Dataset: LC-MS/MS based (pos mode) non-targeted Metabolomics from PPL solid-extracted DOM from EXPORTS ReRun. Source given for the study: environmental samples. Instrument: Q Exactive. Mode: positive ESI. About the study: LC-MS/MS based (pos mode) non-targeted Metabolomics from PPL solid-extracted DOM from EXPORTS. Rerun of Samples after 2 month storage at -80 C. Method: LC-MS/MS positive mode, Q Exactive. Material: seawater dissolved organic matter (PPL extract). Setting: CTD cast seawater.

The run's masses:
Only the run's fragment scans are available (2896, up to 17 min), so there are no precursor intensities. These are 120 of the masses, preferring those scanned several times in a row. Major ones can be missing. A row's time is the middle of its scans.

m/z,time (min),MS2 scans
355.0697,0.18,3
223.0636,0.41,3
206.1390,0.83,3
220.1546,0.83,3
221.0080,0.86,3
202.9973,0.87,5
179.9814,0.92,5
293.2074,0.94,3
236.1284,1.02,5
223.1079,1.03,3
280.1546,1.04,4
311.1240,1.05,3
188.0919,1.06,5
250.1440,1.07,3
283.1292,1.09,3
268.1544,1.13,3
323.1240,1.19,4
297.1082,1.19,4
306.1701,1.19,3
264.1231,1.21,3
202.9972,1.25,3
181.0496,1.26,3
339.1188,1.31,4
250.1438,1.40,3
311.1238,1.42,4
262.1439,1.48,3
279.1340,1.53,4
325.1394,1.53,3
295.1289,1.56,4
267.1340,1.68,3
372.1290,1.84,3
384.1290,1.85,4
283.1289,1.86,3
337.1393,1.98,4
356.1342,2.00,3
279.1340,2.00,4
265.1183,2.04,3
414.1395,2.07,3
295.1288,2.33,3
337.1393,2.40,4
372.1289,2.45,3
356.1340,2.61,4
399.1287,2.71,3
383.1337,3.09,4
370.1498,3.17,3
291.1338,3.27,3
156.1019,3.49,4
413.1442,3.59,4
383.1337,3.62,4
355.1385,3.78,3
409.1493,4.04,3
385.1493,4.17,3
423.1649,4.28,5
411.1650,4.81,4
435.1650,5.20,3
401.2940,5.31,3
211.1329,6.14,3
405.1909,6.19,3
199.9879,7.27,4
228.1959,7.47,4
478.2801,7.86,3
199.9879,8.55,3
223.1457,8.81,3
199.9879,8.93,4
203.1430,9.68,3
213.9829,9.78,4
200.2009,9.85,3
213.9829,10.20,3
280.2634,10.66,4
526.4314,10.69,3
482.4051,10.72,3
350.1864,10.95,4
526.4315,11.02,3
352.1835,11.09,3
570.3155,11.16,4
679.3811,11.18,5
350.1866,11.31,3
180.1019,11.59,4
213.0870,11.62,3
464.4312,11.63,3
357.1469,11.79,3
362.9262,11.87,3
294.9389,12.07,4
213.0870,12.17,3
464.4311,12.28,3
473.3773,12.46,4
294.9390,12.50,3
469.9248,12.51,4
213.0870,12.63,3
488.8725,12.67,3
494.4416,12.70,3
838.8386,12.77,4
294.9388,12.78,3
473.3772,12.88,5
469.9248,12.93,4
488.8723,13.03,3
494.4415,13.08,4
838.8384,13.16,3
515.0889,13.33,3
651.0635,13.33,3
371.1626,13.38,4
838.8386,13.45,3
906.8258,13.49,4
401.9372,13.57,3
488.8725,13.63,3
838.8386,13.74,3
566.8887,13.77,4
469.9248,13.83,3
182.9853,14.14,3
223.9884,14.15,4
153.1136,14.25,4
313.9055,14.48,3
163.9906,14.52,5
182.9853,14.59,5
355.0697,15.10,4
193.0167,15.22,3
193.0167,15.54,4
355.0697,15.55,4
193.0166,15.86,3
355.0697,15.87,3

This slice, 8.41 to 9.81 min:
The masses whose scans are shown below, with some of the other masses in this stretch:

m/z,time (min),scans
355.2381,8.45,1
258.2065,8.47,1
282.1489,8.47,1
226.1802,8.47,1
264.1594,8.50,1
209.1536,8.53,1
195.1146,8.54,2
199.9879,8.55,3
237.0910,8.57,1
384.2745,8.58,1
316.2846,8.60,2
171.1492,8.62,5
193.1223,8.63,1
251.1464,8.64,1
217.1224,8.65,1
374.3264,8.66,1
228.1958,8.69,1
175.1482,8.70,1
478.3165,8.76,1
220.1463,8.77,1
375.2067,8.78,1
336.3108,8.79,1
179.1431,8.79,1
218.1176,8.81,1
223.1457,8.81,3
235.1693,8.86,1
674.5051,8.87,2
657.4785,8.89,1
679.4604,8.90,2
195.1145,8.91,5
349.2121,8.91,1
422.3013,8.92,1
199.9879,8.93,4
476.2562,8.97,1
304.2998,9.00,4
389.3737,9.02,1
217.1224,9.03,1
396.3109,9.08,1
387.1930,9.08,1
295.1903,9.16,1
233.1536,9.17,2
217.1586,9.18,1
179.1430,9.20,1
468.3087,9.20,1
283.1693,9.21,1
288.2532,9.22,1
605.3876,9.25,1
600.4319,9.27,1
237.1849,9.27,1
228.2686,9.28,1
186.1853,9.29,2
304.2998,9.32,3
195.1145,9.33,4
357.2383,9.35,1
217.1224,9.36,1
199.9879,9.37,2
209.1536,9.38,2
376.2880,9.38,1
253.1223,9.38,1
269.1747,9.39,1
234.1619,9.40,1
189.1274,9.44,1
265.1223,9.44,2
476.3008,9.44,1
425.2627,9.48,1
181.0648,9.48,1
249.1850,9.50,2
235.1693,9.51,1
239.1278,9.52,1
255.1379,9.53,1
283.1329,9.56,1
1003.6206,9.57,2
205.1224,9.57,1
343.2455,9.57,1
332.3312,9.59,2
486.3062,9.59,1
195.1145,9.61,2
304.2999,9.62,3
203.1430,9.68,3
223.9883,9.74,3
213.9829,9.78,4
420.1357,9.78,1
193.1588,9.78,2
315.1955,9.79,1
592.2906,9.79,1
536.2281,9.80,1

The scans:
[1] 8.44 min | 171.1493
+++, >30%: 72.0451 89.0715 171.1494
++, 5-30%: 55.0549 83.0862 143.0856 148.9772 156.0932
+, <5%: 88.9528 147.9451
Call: Likely formula C9H18N2O ([M+H]+, ion C9H19N2O+). Estimated probability 0.92.
Ranked candidates for C9H18N2O [M+H]+: 0.50 3-Cyclohexyl-1,1-dimethylurea, CN(C)C(=O)NC1CCCCC1; 0.50 other
Peaks: 171.1494 C9H19N2O+ (precursor); 89.0715 C3H9N2O+; 83.0862 C6H11+; 72.0451 C3H6NO+; 55.0549 C4H7+

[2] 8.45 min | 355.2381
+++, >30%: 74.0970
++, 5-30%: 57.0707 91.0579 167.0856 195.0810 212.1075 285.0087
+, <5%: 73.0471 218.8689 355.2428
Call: Ion formula C22H31N2O2+; adduct and structure open. Estimated probability 0.98.
Peaks: 355.2428 C22H31N2O2+ (precursor); 212.1075 C14H14NO+; 195.0810 C14H11O+; 167.0856 C13H11+; 74.0970 C4H12N+; 57.0707 C4H9+

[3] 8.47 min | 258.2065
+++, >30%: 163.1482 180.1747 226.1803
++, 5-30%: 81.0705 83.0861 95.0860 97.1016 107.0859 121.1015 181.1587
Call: Likely formula C14H27NO3 ([M+H]+, ion C14H28NO3+). Estimated probability 0.98. Likely class: Fatty Acyls.
Ranked candidates for C14H27NO3 [M+H]+: 0.09 COC(=O)CCCCCCCCCCCC(N)=O (in silico); 0.03 14-amino-14-oxotetradecanoic acid, NC(=O)CCCCCCCCCCCCC(=O)O (in silico); 0.88 other
Peaks: 226.1803 C13H24NO2+; 181.1587 C12H21O+; 180.1747 C12H22N+; 163.1482 C12H19+; 121.1015 C9H13+; 107.0859 C8H11+; 97.1016 C7H13+; 95.0860 C7H11+; 83.0861 C6H11+; 81.0705 C6H9+

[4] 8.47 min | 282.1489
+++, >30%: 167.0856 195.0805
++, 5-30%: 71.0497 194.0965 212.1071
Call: Likely formula C18H19NO2 ([M+H]+, ion C18H20NO2+). Estimated probability 0.97.
Ranked candidates for C18H19NO2 [M+H]+: 0.07 CCCC(=O)NC(C(=O)c1ccccc1)c1ccccc1 (in silico); 0.05 2-methyl-N-(2-oxo-1,2-diphenylethyl)propanamide, CC(C)C(=O)NC(C(=O)c1ccccc1)c1ccccc1; 0.88 other
Peaks: 212.1071 C14H14NO+; 195.0805 C14H11O+; 194.0965 C14H12N+; 167.0856 C13H11+; 71.0497 C4H7O+

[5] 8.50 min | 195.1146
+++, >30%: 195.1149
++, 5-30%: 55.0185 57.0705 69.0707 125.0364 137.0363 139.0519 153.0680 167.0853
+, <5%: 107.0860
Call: Likely formula C8H19O3P ([M+H]+, ion C8H20O3P+). Estimated probability 0.97. Likely class: Organic phosphonic acids and derivatives.
Ranked candidates for C8H19O3P [M+H]+: 0.27 Octylphosphonic acid, CCCCCCCCP(=O)(O)O; 0.73 other
Peaks: 195.1149 C8H20O3P+ (precursor); 153.0680 C5H14O3P+; 139.0519 C4H12O3P+; 137.0363 C4H10O3P+; 125.0364 C3H10O3P+; 107.0860 C8H11+; 69.0707 C5H9+; 57.0705 C4H9+

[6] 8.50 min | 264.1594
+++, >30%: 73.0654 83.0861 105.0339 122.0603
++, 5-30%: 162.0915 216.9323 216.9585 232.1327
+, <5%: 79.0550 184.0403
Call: Likely formula C15H21NO3 ([M+H]+, ion C15H22NO3+). Estimated probability 0.99. Likely class: Benzene and substituted derivatives.
Ranked candidates for C15H21NO3 [M+H]+: 0.19 COC(=O)C(C)(C)C(C)(C)NC(=O)c1ccccc1 (in silico); 0.81 other
Peaks: 162.0915 C10H12NO+; 122.0603 C7H8NO+; 105.0339 C7H5O+; 83.0861 C6H11+; 79.0550 C6H7+; 73.0654 C4H9O+

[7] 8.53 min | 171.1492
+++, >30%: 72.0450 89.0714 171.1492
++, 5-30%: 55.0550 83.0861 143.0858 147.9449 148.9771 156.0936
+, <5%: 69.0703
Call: Likely formula C9H18N2O ([M+H]+, ion C9H19N2O+). Estimated probability 0.92.
Ranked candidates for C9H18N2O [M+H]+: 0.50 3-Cyclohexyl-1,1-dimethylurea, CN(C)C(=O)NC1CCCCC1; 0.50 other
Peaks: 171.1492 C9H19N2O+ (precursor); 89.0714 C3H9N2O+; 83.0861 C6H11+; 72.0450 C3H6NO+; 69.0703 C5H9+; 55.0550 C4H7+

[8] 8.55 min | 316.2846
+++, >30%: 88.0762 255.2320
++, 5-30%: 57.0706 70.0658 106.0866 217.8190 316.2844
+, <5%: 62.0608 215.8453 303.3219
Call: Likely formula C18H37NO3 ([M+H]+, ion C18H38NO3+). Estimated probability 0.95. Likely class: Fatty Acyls.
Ranked candidates for C18H37NO3 [M+H]+: 0.57 N,N-bis(2-hydroxyethyl)tetradecanamide, CCCCCCCCCCCCCC(=O)N(CCO)CCO; 0.43 other
Peaks: 316.2844 C18H38NO3+ (precursor); 255.2320 C16H31O2+; 106.0866 C4H12NO2+; 88.0762 C4H10NO+; 70.0658 C4H8N+; 57.0706 C4H9+

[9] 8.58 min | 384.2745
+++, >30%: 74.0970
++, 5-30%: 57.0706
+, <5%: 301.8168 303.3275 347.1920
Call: Ion formula C21H38NO5+; adduct and structure open. Estimated probability 0.92.
Peaks: 74.0970 C4H12N+; 57.0706 C4H9+

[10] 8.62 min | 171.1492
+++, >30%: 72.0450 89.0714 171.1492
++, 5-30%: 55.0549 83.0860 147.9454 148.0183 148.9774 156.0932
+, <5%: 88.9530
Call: Likely formula C9H18N2O ([M+H]+, ion C9H19N2O+). Estimated probability 0.92.
Ranked candidates for C9H18N2O [M+H]+: 0.50 3-Cyclohexyl-1,1-dimethylurea, CN(C)C(=O)NC1CCCCC1; 0.50 other
Peaks: 171.1492 C9H19N2O+ (precursor); 89.0714 C3H9N2O+; 83.0860 C6H11+; 72.0450 C3H6NO+; 55.0549 C4H7+

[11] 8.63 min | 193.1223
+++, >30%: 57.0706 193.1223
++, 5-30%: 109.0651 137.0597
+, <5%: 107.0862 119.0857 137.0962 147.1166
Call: Likely formula C12H16O2 ([M+H]+, ion C12H17O2+). Estimated probability 0.96.
Ranked candidates for C12H16O2 [M+H]+: 0.10 3-tert-butyl-4-methoxybenzaldehyde, COc1ccc(C=O)cc1C(C)(C)C; 0.05 5-tert-butyl-2-methoxybenzaldehyde, COc1ccc(C(C)(C)C)cc1C=O; 0.85 other
Peaks: 193.1223 C12H17O2+ (precursor); 137.0597 C8H9O2+; 109.0651 C7H9O+; 57.0706 C4H9+

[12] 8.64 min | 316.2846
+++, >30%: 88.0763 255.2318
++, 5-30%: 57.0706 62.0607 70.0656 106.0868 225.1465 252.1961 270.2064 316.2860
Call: Likely formula C18H37NO3 ([M+H]+, ion C18H38NO3+). Estimated probability 0.94.
Ranked candidates for C18H37NO3 [M+H]+: 0.56 N,N-bis(2-hydroxyethyl)tetradecanamide, CCCCCCCCCCCCCC(=O)N(CCO)CCO; 0.44 other
Peaks: 316.2860 C18H38NO3+ (precursor); 255.2318 C16H31O2+; 106.0868 C4H12NO2+; 88.0763 C4H10NO+; 70.0656 C4H8N+; 62.0607 C2H8NO+; 57.0706 C4H9+

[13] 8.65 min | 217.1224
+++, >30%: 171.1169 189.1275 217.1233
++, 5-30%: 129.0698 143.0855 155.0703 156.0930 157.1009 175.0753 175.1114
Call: Ion formula C14H17O2+; adduct and structure open. Estimated probability 1.00.
Peaks: 217.1233 C14H17O2+ (precursor); 189.1275 C13H17O+; 175.1114 C12H15O+; 175.0753 C11H11O2+; 171.1169 C13H15+; 157.1009 C12H13+; 156.0930 C12H12+•; 143.0855 C11H11+; 129.0698 C10H9+

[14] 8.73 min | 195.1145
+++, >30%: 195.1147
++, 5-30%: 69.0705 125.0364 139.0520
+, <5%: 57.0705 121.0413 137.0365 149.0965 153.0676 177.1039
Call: Ion formula C8H20O3P+; adduct and structure open. Estimated probability 0.98. Likely class: Organic phosphonic acids and derivatives. May be an in-source fragment.
Peaks: 195.1147 C8H20O3P+ (precursor); 153.0676 C5H14O3P+; 139.0520 C4H12O3P+; 137.0365 C4H10O3P+; 125.0364 C3H10O3P+; 69.0705 C5H9+; 57.0705 C4H9+

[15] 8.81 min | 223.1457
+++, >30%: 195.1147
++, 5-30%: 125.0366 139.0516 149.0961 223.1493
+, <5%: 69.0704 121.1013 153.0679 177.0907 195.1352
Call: Likely formula C10H23O3P ([M+H]+, ion C10H24O3P+). Estimated probability 0.97.
Ranked candidates for C10H23O3P [M+H]+: 0.34 ethoxy(octyl)phosphinic acid, CCCCCCCCP(=O)(O)OCC; 0.66 other
Peaks: 195.1147 C8H20O3P+; 153.0679 C5H14O3P+; 139.0516 C4H12O3P+; 125.0366 C3H10O3P+; 121.1013 C9H13+; 69.0704 C5H9+

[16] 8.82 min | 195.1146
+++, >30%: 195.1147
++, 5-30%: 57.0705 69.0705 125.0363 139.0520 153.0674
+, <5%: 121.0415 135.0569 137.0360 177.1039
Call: Ion formula C8H20O3P+; adduct and structure open. May be an in-source fragment. Estimated probability 0.98.
Peaks: 195.1147 C8H20O3P+ (precursor); 153.0674 C5H14O3P+; 139.0520 C4H12O3P+; 137.0360 C4H10O3P+; 125.0363 C3H10O3P+; 69.0705 C5H9+; 57.0705 C4H9+

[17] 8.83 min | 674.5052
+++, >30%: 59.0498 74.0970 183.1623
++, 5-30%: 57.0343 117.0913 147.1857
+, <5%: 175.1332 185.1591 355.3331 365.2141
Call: Ion formula C33H72NO12+; adduct and structure open. Estimated probability 0.97. Likely class: Organooxygen compounds.
Peaks: 117.0913 C6H13O2+; 59.0498 C3H7O+; 57.0343 C3H5O+

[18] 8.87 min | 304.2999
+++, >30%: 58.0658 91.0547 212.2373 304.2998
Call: Benzododecinium, CCCCCCCCCCCC[N+](C)(C)Cc1ccccc1 or a close isomer (C21H38N, [M]+). Estimated probability 0.97. Likely class: Benzene and substituted derivatives.
Peaks: 304.2998 C21H38N+ (precursor); 212.2373 C14H30N+; 91.0547 C7H7+; 58.0658 C3H8N+

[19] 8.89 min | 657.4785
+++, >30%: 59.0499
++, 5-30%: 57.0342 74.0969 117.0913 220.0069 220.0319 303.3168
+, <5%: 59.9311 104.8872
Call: C33H68O12, seen as [M+H]+; assigned to PPG (11), CC(O)COC(C)COC(C)COC(C)COC(C)COC(C)COC(C)COC(C)COC(C)COC(C)COC(C)CO. Estimated probability 0.95. Likely class: Organooxygen compounds.
Ranked candidates for C33H68O12 [M+H]+: 0.95 PPG (11), CC(O)COC(C)COC(C)COC(C)COC(C)COC(C)COC(C)COC(C)COC(C)COC(C)COC(C)CO; 0.05 other
Peaks: 117.0913 C6H13O2+; 59.0499 C3H7O+; 57.0342 C3H5O+

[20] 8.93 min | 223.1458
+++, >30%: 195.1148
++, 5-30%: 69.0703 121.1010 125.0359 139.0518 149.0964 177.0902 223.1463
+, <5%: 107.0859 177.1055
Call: Likely formula C10H23O3P ([M+H]+, ion C10H24O3P+). Estimated probability 0.98. Likely class: Organic phosphonic acids and derivatives.
Ranked candidates for C10H23O3P [M+H]+: 0.34 ethoxy(octyl)phosphinic acid, CCCCCCCCP(=O)(O)OCC; 0.66 other
Peaks: 223.1463 C10H24O3P+ (precursor); 195.1148 C8H20O3P+; 139.0518 C4H12O3P+; 125.0359 C3H10O3P+; 121.1010 C9H13+; 69.0703 C5H9+

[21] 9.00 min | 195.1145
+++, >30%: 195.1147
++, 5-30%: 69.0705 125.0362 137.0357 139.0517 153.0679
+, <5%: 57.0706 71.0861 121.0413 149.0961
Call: Likely formula C8H19O3P ([M+H]+, ion C8H20O3P+). Estimated probability 0.97. Likely class: Organic phosphonic acids and derivatives.
Ranked candidates for C8H19O3P [M+H]+: 0.27 Octylphosphonic acid, CCCCCCCCP(=O)(O)O; 0.73 other
Peaks: 195.1147 C8H20O3P+ (precursor); 153.0679 C5H14O3P+; 139.0517 C4H12O3P+; 137.0357 C4H10O3P+; 125.0362 C3H10O3P+; 71.0861 C5H11+; 69.0705 C5H9+; 57.0706 C4H9+

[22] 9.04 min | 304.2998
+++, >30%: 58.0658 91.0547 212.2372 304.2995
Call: Benzododecinium, CCCCCCCCCCCC[N+](C)(C)Cc1ccccc1 or a close isomer (C21H38N, [M]+). Estimated probability 0.97. Likely class: Benzene and substituted derivatives.
Peaks: 304.2995 C21H38N+ (precursor); 212.2372 C14H30N+; 91.0547 C7H7+; 58.0658 C3H8N+

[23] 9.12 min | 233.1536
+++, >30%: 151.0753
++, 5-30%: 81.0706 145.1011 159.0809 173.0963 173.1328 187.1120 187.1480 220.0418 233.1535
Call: Ion formula C15H21O2+; adduct and structure open. Estimated probability 1.00.
Ranked candidates for C15H20O2 [M+H]+: 0.28 Helenine, C=C1C(=O)OC2CC3(C)CCCC(C)C3=CC12; 0.72 other
Peaks: 233.1535 C15H21O2+ (precursor); 187.1480 C14H19+; 187.1120 C13H15O+; 173.1328 C13H17+; 173.0963 C12H13O+; 159.0809 C11H11O+; 151.0753 C9H11O2+; 145.1011 C11H13+; 81.0706 C6H9+

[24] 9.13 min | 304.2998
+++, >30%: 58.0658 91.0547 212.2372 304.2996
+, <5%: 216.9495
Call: Benzododecinium, CCCCCCCCCCCC[N+](C)(C)Cc1ccccc1 or a close isomer (C21H38N, [M]+). Estimated probability 0.97. Likely class: Benzene and substituted derivatives.
Peaks: 304.2996 C21H38N+ (precursor); 212.2372 C14H30N+; 91.0547 C7H7+; 58.0658 C3H8N+

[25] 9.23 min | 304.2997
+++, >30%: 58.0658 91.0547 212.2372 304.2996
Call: Benzododecinium, CCCCCCCCCCCC[N+](C)(C)Cc1ccccc1 or a close isomer (C21H38N, [M]+). Estimated probability 0.97. Likely class: Benzene and substituted derivatives.
Peaks: 304.2996 C21H38N+ (precursor); 212.2372 C14H30N+; 91.0547 C7H7+; 58.0658 C3H8N+

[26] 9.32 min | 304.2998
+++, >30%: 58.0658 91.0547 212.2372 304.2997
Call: Benzododecinium, CCCCCCCCCCCC[N+](C)(C)Cc1ccccc1 or a close isomer (C21H38N, [M]+). Estimated probability 0.97. Likely class: Benzene and substituted derivatives.
Peaks: 304.2997 C21H38N+ (precursor); 212.2372 C14H30N+; 91.0547 C7H7+; 58.0658 C3H8N+

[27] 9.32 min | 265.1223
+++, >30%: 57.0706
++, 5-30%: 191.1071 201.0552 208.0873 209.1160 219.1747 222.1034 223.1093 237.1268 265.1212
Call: Ion formula C18H17O2+; adduct and structure open. Another ion of the same compound would help confirm this. Estimated probability 0.96.
Peaks: 265.1212 C18H17O2+ (precursor); 57.0706 C4H9+

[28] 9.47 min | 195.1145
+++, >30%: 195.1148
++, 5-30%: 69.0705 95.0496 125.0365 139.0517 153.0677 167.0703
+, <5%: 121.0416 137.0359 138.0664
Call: Likely formula C8H19O3P ([M+H]+, ion C8H20O3P+). Estimated probability 0.91.
Ranked candidates for C8H19O3P [M+H]+: 0.11 Octylphosphonic acid, CCCCCCCCP(=O)(O)O; 0.89 other
Peaks: 195.1148 C8H20O3P+ (precursor); 153.0677 C5H14O3P+; 139.0517 C4H12O3P+; 137.0359 C4H10O3P+; 125.0365 C3H10O3P+; 69.0705 C5H9+

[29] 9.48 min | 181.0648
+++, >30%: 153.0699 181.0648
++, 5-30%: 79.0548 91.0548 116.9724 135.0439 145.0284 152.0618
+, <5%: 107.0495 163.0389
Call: Ion formula C13H9O+; adduct and structure open. Estimated probability 0.99.
Ranked candidates: 0.14 Fluorenone, O=C1c2ccccc2-c2ccccc21 as [M+H]+; 0.04 4-phenylbenzoic-acid, O=C(O)c1ccc(-c2ccccc2)cc1 as [M+H-H2O]+; 0.04 2-phenylbenzoic acid, O=C(O)c1ccccc1-c1ccccc1 as [M+H-H2O]+; 0.03 Phenalen-1-one, O=C1C=Cc2cccc3cccc1c23 as [M+H]+; 0.75 other
Peaks: 181.0648 C13H9O+ (precursor); 153.0699 C12H9+; 152.0618 C12H8+•

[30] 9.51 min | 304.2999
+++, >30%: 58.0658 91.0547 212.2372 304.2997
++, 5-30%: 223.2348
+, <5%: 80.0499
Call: Benzododecinium, CCCCCCCCCCCC[N+](C)(C)Cc1ccccc1 or a close isomer (C21H38N, [M]+). Estimated probability 0.97. Likely class: Benzene and substituted derivatives.
Peaks: 304.2997 C21H38N+ (precursor); 212.2372 C14H30N+; 91.0547 C7H7+; 58.0658 C3H8N+

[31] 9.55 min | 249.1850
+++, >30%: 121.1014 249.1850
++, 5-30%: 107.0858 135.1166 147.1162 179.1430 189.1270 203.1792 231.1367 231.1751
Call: Ion formula C16H25O2+; adduct and structure open. Estimated probability 1.00.
Peaks: 249.1850 C16H25O2+ (precursor); 231.1751 C16H23O+; 203.1792 C15H23+; 189.1270 C13H17O+; 179.1430 C12H19O+; 135.1166 C10H15+; 121.1014 C9H13+; 107.0858 C8H11+

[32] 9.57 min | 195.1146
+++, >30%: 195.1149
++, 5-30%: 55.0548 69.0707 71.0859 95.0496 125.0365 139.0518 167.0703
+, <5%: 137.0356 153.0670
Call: Likely formula C8H19O3P ([M+H]+, ion C8H20O3P+). Estimated probability 0.91.
Ranked candidates for C8H19O3P [M+H]+: 0.11 Octylphosphonic acid, CCCCCCCCP(=O)(O)O; 0.89 other
Peaks: 195.1149 C8H20O3P+ (precursor); 153.0670 C5H14O3P+; 139.0518 C4H12O3P+; 137.0356 C4H10O3P+; 125.0365 C3H10O3P+; 71.0859 C5H11+; 69.0707 C5H9+; 55.0548 C4H7+

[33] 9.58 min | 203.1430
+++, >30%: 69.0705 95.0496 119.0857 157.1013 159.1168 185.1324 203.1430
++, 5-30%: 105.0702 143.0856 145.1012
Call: Ion formula C14H19O+; adduct and structure open. Estimated probability 1.00.
Peaks: 203.1430 C14H19O+ (precursor); 185.1324 C14H17+; 159.1168 C12H15+; 157.1013 C12H13+; 145.1012 C11H13+; 143.0856 C11H11+; 119.0857 C9H11+; 105.0702 C8H9+; 95.0496 C6H7O+; 69.0705 C5H9+

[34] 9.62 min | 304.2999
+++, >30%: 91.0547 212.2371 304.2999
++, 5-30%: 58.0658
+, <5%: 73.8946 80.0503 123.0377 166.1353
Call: Benzododecinium, CCCCCCCCCCCC[N+](C)(C)Cc1ccccc1 or a close isomer (C21H38N, [M]+). Estimated probability 0.97. Likely class: Benzene and substituted derivatives.
Peaks: 304.2999 C21H38N+ (precursor); 212.2371 C14H30N+; 91.0547 C7H7+; 58.0658 C3H8N+

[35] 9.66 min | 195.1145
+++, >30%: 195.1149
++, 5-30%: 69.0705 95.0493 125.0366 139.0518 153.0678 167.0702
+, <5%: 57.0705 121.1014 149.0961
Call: Likely formula C8H19O3P ([M+H]+, ion C8H20O3P+). Estimated probability 0.91.
Ranked candidates for C8H19O3P [M+H]+: 0.11 Octylphosphonic acid, CCCCCCCCP(=O)(O)O; 0.89 other
Peaks: 195.1149 C8H20O3P+ (precursor); 153.0678 C5H14O3P+; 139.0518 C4H12O3P+; 125.0366 C3H10O3P+; 69.0705 C5H9+; 57.0705 C4H9+

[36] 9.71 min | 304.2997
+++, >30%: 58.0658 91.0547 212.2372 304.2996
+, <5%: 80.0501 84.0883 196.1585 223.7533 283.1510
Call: Benzododecinium, CCCCCCCCCCCC[N+](C)(C)Cc1ccccc1 or a close isomer (C21H38N, [M]+). Estimated probability 0.97.
Peaks: 304.2996 C21H38N+ (precursor); 212.2372 C14H30N+; 91.0547 C7H7+; 80.0501 C5H6N+; 58.0658 C3H8N+

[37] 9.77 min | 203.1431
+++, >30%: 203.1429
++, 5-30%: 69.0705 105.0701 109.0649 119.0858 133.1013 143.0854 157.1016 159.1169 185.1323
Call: Ion formula C14H19O+; adduct and structure open. Estimated probability 1.00.
Peaks: 203.1429 C14H19O+ (precursor); 185.1323 C14H17+; 159.1169 C12H15+; 157.1016 C12H13+; 143.0854 C11H11+; 133.1013 C10H13+; 119.0858 C9H11+; 109.0649 C7H9O+; 105.0701 C8H9+; 69.0705 C5H9+

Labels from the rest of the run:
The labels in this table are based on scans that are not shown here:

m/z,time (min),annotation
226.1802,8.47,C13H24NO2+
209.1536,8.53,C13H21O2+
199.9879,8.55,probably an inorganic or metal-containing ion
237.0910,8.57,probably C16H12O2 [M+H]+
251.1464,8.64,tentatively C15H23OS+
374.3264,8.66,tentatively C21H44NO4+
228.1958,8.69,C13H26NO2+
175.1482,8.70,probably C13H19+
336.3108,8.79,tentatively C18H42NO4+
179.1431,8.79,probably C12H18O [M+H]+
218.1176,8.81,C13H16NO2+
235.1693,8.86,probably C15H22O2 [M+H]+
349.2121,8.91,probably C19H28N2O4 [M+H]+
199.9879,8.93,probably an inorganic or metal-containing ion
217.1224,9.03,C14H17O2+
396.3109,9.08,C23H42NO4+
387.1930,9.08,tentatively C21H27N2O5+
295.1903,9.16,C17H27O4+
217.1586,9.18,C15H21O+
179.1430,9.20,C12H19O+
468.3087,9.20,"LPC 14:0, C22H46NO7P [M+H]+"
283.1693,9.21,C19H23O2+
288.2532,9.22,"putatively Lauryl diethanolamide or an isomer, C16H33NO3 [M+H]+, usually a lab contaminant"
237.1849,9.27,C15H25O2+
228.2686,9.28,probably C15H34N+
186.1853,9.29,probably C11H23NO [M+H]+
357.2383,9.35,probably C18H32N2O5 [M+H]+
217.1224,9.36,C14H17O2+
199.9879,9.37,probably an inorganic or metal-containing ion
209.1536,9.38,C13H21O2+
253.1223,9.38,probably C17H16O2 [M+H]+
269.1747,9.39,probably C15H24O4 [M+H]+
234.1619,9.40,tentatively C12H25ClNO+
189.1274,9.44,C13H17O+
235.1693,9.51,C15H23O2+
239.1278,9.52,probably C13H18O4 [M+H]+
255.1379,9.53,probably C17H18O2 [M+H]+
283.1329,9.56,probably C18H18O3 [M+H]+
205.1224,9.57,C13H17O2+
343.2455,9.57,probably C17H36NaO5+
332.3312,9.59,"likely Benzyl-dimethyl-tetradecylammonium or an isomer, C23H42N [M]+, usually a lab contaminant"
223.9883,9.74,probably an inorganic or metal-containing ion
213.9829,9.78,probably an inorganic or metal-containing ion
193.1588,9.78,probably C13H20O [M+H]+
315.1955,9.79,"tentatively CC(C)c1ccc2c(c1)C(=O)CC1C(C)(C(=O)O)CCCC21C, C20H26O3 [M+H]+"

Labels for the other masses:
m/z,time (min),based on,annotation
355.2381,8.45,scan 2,C22H31N2O2+
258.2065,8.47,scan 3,probably C14H27NO3 [M+H]+
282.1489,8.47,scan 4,probably C18H19NO2 [M+H]+
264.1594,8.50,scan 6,probably C15H21NO3 [M+H]+
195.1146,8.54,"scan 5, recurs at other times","probably C8H19O3P [M+H]+ (perhaps background, or a peak's tail)"
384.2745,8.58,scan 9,C21H38NO5+
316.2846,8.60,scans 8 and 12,probably C18H37NO3 [M+H]+
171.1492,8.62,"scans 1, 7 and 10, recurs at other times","probably C9H18N2O [M+H]+ (perhaps background, or a peak's tail)"
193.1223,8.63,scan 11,probably C12H16O2 [M+H]+
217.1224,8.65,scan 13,C14H17O2+
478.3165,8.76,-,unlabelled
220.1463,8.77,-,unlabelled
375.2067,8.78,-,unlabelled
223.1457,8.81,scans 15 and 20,probably C10H23O3P [M+H]+
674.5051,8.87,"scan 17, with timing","probably [M+NH4]+ of the molecule that gives 657.4785 (PPG (11)), usually a lab contaminant"
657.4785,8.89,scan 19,"PPG (11), C33H68O12 [M+H]+, usually a lab contaminant"
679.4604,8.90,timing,"probably [M+Na]+ of the molecule that gives 657.4785 (PPG (11)), usually a lab contaminant"
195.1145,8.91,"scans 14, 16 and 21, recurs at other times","probably C8H19O3P [M+H]+ (perhaps background, or a peak's tail)"
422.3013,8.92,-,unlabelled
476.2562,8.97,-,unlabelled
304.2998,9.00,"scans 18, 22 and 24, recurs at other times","Benzododecinium or an isomer, C21H38N [M]+, usually a lab contaminant (perhaps background, or a peak's tail)"
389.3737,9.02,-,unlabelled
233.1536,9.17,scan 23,C15H21O2+
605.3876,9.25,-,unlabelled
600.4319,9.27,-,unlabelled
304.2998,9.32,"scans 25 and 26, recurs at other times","Benzododecinium or an isomer, C21H38N [M]+, usually a lab contaminant (perhaps background, or a peak's tail)"
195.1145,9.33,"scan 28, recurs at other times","probably C8H19O3P [M+H]+ (perhaps background, or a peak's tail)"
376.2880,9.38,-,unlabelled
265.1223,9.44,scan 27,probably C18H17O2+
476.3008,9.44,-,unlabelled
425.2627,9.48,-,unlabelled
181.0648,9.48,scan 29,C13H9O+
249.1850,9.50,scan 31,C16H25O2+
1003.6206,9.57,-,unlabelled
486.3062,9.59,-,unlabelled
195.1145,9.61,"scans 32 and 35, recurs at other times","probably C8H19O3P [M+H]+ (perhaps background, or a peak's tail)"
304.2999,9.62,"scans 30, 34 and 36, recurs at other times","Benzododecinium or an isomer, C21H38N [M]+, usually a lab contaminant (perhaps background, or a peak's tail)"
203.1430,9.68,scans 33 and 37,C14H19O+
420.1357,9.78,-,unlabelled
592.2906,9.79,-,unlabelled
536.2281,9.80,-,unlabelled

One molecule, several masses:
- At 8.89 min, 3 masses probably come from one molecule, PPG (11) (C33H68O12), usually a lab contaminant: 657.4785 [M+H]+, 679.4604 [M+Na]+ and 674.5051 [M+NH4]+.